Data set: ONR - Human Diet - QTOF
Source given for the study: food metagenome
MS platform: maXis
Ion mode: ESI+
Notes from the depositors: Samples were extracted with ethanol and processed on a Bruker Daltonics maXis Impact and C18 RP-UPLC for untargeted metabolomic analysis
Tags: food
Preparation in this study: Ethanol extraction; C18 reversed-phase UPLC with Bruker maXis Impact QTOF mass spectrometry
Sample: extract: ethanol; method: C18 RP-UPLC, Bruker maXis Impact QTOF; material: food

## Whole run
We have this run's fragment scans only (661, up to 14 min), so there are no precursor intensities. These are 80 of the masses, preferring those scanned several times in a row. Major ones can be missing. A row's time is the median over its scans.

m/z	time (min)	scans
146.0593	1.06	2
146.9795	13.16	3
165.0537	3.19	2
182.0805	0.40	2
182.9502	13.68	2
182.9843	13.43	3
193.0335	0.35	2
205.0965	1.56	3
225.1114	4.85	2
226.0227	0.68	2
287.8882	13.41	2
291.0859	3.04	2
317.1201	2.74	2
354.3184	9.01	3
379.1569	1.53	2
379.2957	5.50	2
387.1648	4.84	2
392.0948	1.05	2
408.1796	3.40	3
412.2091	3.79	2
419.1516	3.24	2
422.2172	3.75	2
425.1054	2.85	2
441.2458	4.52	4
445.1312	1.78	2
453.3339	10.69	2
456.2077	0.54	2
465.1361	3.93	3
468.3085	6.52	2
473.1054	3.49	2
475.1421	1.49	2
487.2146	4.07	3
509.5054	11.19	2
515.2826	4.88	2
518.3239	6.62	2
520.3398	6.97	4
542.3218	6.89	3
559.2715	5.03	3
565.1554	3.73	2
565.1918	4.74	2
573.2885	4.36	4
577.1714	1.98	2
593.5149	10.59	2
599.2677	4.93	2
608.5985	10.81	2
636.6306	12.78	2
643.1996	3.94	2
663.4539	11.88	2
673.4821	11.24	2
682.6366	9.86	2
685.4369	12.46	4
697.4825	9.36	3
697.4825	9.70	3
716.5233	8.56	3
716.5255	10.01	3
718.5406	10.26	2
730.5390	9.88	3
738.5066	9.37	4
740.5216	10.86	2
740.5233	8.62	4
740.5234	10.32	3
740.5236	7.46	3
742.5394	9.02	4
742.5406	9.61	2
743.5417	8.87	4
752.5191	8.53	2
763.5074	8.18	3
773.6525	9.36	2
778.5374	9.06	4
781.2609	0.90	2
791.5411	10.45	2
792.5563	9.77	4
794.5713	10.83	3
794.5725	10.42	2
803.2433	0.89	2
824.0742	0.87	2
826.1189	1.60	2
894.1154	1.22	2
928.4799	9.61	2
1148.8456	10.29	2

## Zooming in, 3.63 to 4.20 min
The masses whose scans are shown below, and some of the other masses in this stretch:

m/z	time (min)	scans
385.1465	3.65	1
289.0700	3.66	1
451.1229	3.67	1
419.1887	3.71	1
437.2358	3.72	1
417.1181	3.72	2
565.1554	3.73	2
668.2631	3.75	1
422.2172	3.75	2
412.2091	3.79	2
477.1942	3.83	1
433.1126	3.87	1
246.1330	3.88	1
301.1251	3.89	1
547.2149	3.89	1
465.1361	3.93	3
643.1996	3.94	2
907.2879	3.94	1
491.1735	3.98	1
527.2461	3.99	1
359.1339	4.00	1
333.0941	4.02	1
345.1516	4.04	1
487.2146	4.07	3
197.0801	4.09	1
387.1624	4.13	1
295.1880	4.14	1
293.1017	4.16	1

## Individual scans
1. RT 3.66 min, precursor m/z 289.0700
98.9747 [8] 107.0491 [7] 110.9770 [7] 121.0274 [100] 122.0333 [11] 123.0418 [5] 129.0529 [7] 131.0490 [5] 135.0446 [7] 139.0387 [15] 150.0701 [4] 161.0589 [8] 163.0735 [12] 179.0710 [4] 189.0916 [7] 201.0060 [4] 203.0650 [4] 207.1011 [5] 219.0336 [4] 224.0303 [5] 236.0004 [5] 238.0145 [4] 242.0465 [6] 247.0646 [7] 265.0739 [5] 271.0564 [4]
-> Ion C15H13O6+, likely [M+H]+ of C15H12O6; structure open. Estimated probability 0.81.
Fragment ions: 107.0491: C7H7O+; 121.0274: C7H5O2+; 131.0490: C9H7O+; 135.0446: C8H7O2+; 139.0387: C7H7O3+; 161.0589: C10H9O2+; 189.0916: C12H13O2+ (C3O4 lost); 271.0564: C15H11O5+ (H2O lost)

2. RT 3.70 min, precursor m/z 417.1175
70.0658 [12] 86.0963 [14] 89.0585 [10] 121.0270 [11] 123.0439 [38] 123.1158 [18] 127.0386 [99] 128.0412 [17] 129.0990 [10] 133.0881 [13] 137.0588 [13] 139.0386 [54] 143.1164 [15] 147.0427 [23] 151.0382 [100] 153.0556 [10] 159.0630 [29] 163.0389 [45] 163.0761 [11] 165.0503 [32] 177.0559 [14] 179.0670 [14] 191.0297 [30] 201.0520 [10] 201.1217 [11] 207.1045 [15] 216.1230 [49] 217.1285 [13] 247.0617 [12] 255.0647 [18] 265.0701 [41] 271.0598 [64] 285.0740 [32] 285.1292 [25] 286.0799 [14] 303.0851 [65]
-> Precursor loses C5H8O4 to 285.0740, C6H10O4 to 271.0598, C6H10O5 to 255.0647. Low-mass fragments fit 89.0585 C4H9O2+, 86.0963 C5H12N+, 70.0658 C4H8N+.

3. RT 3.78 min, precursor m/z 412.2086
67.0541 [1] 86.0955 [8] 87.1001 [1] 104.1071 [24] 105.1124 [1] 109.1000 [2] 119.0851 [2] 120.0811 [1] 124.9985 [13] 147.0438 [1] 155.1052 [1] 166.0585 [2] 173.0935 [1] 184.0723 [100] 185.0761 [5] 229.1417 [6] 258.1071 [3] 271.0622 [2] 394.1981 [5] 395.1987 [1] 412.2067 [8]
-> A weak lead: LPC 9:1;O, C17H34NO8P, [M+H]+. Estimated probability 0.51.
Fragment ions: 86.0955: C5H12N+; 104.1071: C5H14NO+; 124.9985: C2H6O4P+; 184.0723: C5H15NO4P+; 229.1417: C12H21O4+; 394.1981: C17H33NO7P+ (H2O lost); 412.2067: C17H35NO8P+ (precursor)

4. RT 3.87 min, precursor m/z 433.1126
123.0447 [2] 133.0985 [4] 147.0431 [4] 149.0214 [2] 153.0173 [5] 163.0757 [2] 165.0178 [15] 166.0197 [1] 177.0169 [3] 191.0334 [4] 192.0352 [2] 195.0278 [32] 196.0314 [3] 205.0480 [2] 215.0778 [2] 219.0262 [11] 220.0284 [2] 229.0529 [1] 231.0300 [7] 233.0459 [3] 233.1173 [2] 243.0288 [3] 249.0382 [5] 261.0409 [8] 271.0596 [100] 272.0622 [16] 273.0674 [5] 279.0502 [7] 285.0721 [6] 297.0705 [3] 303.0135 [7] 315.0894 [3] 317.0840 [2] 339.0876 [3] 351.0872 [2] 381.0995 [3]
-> Composition C21H21O10+; not identified further. Estimated probability 0.99. Class: Flavonoids.
Fragment ions: 153.0173: C7H5O4+; 165.0178: C8H5O4+; 195.0278: C9H7O5+; 219.0262: C11H7O5+; 231.0300: C12H7O5+; 249.0382: C12H9O6+; 261.0409: C13H9O6+; 271.0596: C15H11O5+; 279.0502: C13H11O7+; 285.0721: C16H13O5+

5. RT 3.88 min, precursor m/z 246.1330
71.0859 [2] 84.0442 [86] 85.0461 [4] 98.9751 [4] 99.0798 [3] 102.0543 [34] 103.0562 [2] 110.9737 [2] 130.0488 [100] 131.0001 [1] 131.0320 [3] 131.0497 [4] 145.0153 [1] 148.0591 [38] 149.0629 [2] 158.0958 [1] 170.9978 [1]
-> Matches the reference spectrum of Glu-C6:0. Formula C11H19NO5, ion [M+H]+, structure CCCCCC(=O)NC(CCC(=O)O)C(=O)O.
Fragment ions: 84.0442: C4H6NO+; 99.0798: C6H11O+ (piece *C(=O)CCCCC); 102.0543: C4H8NO2+; 130.0488: C5H8NO3+; 148.0591: C5H10NO4+ (piece *NC(CCC(=O)O)C(=O)O)

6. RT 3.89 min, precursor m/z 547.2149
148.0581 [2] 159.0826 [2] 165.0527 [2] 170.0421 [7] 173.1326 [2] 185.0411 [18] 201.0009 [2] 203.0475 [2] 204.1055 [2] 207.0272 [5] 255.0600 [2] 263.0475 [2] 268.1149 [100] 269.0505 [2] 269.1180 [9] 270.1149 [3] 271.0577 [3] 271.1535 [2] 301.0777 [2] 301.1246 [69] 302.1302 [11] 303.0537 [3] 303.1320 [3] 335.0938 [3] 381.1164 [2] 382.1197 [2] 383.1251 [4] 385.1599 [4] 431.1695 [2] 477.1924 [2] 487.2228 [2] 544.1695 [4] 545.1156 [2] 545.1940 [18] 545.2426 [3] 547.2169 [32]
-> Ion formula probably C26H36NaO11+. Estimated probability 0.52.
Fragment ions: 185.0411: C6H10NaO5+; 385.1599: C20H26NaO6+; 547.2169: C26H36NaO11+ (precursor)

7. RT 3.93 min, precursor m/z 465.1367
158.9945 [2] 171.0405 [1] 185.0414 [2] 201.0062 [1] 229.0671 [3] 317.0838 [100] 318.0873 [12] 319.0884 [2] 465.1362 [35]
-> Ion C20H26NaO11+, likely [M+Na]+ of C20H26O11; structure open. Estimated probability 0.99. Class: Cinnamic acids and derivatives.
Possible structures for C20H26O11 [M+Na]+ (probability): 7% O=C(C=Cc1ccccc1)OC1OC(COC2OCC(O)C(O)C2O)C(O)C(O)C1O; 4% O=C(C=Cc1ccccc1)OC1OC(COC2OCC(O)(CO)C2O)C(O)C(O)C1O (in silico); 89% none of these

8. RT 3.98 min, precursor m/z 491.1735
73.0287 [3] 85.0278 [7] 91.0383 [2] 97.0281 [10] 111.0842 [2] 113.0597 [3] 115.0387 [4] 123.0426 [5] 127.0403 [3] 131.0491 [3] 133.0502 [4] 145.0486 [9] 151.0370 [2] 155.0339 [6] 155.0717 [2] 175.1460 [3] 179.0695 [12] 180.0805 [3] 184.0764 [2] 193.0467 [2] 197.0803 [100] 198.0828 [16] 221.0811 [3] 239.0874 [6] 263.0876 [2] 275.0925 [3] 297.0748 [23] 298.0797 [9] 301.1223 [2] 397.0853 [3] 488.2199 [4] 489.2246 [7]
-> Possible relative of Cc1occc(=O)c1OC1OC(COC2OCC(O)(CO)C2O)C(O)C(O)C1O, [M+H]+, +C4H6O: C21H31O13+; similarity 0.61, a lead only.

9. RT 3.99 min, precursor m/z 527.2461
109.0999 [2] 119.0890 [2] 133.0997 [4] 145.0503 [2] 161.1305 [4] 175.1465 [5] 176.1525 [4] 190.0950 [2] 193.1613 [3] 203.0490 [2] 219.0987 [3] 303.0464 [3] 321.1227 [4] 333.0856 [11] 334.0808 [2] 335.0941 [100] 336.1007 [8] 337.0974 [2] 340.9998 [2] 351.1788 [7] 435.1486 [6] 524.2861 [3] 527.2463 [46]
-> Ion formula probably C24H40NaO11+. Estimated probability 0.88.

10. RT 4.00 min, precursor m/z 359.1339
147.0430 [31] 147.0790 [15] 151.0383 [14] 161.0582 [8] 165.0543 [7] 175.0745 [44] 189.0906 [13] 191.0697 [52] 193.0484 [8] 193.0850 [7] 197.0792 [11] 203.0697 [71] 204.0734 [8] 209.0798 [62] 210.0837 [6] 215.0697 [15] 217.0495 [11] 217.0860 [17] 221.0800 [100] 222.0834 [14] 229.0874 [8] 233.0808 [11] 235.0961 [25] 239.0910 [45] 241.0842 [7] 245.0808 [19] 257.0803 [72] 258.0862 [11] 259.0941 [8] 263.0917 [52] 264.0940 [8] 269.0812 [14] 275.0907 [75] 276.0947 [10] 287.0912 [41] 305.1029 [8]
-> Ion C16H23O9+, likely [M+H]+ of C16H22O9; structure open. Estimated probability 0.99.
Fragment ions: 147.0430: C9H7O2+; 147.0790: C10H11O+; 151.0383: C8H7O3+; 161.0582: C10H9O2+; 165.0543: C9H9O3+; 175.0745: C11H11O2+; 189.0906: C12H13O2+; 191.0697: C11H11O3+; 193.0484: C10H9O4+; 193.0850: C11H13O3+; 197.0792: C10H13O4+; 209.0798: C11H13O4+; 215.0697: C13H11O3+; 217.0860: C13H13O3+; 221.0800: C12H13O4+; 233.0808: C13H13O4+; 235.0961: C13H15O4+; 239.0910: C12H15O5+; 241.0842: C15H13O3+; 245.0808: C14H13O4+; 257.0803: C15H13O4+; 259.0941: C15H15O4+; 263.0917: C14H15O5+; 269.0812: C16H13O4+; 275.0907: C15H15O5+; 287.0912: C16H15O5+; 305.1029: C16H17O6+ (3 H2O lost)

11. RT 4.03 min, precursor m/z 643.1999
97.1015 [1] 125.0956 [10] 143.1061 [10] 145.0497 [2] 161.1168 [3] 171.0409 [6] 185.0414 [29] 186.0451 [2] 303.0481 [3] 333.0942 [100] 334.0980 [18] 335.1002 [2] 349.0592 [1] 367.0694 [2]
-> Composition C30H36NaO14+; not identified further. Estimated probability 1.00.
Fragment ions: 125.0956: C8H13O+; 143.1061: C8H15O2+; 171.0409: C9H8NaO2+; 185.0414: C6H10NaO5+

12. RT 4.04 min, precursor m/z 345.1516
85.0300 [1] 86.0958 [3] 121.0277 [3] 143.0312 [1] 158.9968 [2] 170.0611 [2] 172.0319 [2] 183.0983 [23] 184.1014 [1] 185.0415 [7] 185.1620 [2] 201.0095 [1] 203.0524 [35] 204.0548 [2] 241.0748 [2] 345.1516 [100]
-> Ion C14H26NaO8+, likely [M+Na]+ of C14H26O8; structure open. Estimated probability 0.96. Class: Fatty Acyls.
Possible structures for C14H26O8 [M+Na]+ (probability): 14% CCCCCC(CC(=O)O)OC1OC(CO)C(O)C(O)C1O; 86% none of these
Fragment ions: 121.0277: C7H5O2+; 183.0983: C8H16NaO3+; 185.0415: C6H10NaO5+; 345.1516: C14H26NaO8+ (precursor)

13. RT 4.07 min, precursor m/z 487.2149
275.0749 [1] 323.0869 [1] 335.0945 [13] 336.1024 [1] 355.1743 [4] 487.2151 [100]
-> Ion C21H36NaO11+, likely [M+Na]+ of C21H36O11; structure open. Estimated probability 0.99.

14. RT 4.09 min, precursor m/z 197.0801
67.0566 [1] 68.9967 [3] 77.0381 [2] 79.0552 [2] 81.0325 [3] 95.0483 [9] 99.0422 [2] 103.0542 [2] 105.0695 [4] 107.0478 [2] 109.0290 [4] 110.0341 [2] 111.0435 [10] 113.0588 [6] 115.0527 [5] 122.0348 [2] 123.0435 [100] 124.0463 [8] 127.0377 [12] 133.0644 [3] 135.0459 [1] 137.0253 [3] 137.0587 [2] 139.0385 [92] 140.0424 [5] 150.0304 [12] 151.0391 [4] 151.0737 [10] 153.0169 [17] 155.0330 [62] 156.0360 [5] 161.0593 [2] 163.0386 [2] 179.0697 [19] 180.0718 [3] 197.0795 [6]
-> Tentatively 1-(2,4,6-trihydroxyphenyl)butan-1-one, CCCC(=O)c1c(O)cc(O)cc1O (C10H12O4, [M+H]+). Estimated probability 0.53. Class: Organooxygen compounds.
Possible structures for C10H12O4 [M+H]+ (probability): 53% 1-(2,4,6-trihydroxyphenyl)butan-1-one, CCCC(=O)c1c(O)cc(O)cc1O; 17% 2',4',5'-Trihydroxybutyrophenone, CCCC(=O)c1cc(O)c(O)cc1O; 3% 1-(2,3,5-trihydroxyphenyl)butan-1-one, CCCC(=O)c1cc(O)cc(O)c1O; 3% 1-(2,3,4-trihydroxyphenyl)butan-1-one, CCCC(=O)c1ccc(O)c(O)c1O; 24% none of these
Fragment ions: 95.0483: C6H7O+; 105.0695: C8H9+ (C2H4O4 lost); 109.0290: C6H5O2+ (C4H8O2 lost); 111.0435: C6H7O2+ (C4H6O2 lost); 113.0588: C6H9O2+ (C4H4O2 lost); 115.0527: C9H7+; 123.0435: C7H7O2+ (C3H6O2 lost); 127.0377: C6H7O3+ (C4H6O lost); 139.0385: C7H7O3+ (C3H6O lost); 151.0391: C8H7O3+ (C2H6O lost); 151.0737: C9H11O2+ (CH2O2 lost); 153.0169: C7H5O4+ (C3H8 lost); 155.0330: C7H7O4+ (C3H6 lost); 179.0697: C10H11O3+ (H2O lost); 197.0795: C10H13O4+ (precursor)

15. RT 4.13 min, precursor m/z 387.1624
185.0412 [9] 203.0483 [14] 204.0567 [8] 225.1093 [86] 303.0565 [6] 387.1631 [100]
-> Ion C16H28NaO9+, likely [M+Na]+ of C16H28O9; structure open. Estimated probability 0.98.
Fragment ions: 185.0412: C6H10NaO5+; 225.1093: C10H18NaO4+; 387.1631: C16H28NaO9+ (precursor)

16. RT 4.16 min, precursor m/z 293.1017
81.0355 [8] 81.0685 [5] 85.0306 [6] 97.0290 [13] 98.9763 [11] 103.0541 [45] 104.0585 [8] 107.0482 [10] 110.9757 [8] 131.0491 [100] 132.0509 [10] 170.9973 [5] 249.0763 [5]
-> Composition C15H17O6+; not identified further. Estimated probability 1.00. Class: Cinnamic acids and derivatives.
Possible structures for C15H18O7 [M+H-H2O]+ (probability): 7% 1-O-trans-cinnamoyl-beta-D-glucopyranose, O=C(C=Cc1ccccc1)OC1OC(CO)C(O)C(O)C1O; 7% t-Cinnamoyl glucose, O=C(C=Cc1ccccc1)OCC1OC(O)C(O)C(O)C1O; 86% none of these
Fragment ions: 81.0685: C6H9+; 97.0290: C5H5O2+; 103.0541: C8H7+; 107.0482: C7H7O+; 131.0491: C9H7O+; 249.0763: C13H13O5+ (C2H4O lost)

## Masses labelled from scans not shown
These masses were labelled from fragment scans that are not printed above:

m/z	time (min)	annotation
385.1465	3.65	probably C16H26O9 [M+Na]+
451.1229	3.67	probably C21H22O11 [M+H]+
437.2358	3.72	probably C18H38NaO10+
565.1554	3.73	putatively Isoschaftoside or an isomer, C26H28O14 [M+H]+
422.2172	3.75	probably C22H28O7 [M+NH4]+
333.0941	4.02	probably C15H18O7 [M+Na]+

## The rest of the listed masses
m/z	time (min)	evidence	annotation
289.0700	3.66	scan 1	probably C15H12O6 [M+H]+
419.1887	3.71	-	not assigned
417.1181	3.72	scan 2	not assigned
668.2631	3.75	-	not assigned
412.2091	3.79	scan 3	tentatively LPC 9:1;O, C17H34NO8P [M+H]+
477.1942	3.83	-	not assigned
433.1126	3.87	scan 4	C21H21O10+
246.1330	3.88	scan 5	putatively Glu-C6:0, C11H19NO5 [M+H]+
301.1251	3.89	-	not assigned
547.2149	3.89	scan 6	tentatively C26H36NaO11+
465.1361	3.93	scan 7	probably C20H26O11 [M+Na]+
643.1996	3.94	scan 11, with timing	probably [2M+Na]+ of the molecule that gives 333.0941 (C15H18O7)
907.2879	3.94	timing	probably [2M+Na]+ of the molecule that gives 465.1361 (C20H26O11)
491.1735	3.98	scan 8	not assigned
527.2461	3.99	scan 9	tentatively C24H40NaO11+
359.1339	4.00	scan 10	probably C16H22O9 [M+H]+
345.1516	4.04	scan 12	probably C14H26O8 [M+Na]+
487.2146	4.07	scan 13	probably C21H36O11 [M+Na]+
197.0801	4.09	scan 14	tentatively 1-(2,4,6-trihydroxyphenyl)butan-1-one, C10H12O4 [M+H]+
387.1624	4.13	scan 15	probably C16H28O9 [M+Na]+
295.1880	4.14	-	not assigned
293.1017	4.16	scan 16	C15H17O6+

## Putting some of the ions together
- At 3.93 min, 2 masses probably come from one molecule, C20H26O11: 465.1361 [M+Na]+ and 907.2879 [2M+Na]+.
- At 4.02 min, 2 masses probably come from one molecule, C15H18O7: 333.0941 [M+Na]+ and 643.1996 [2M+Na]+.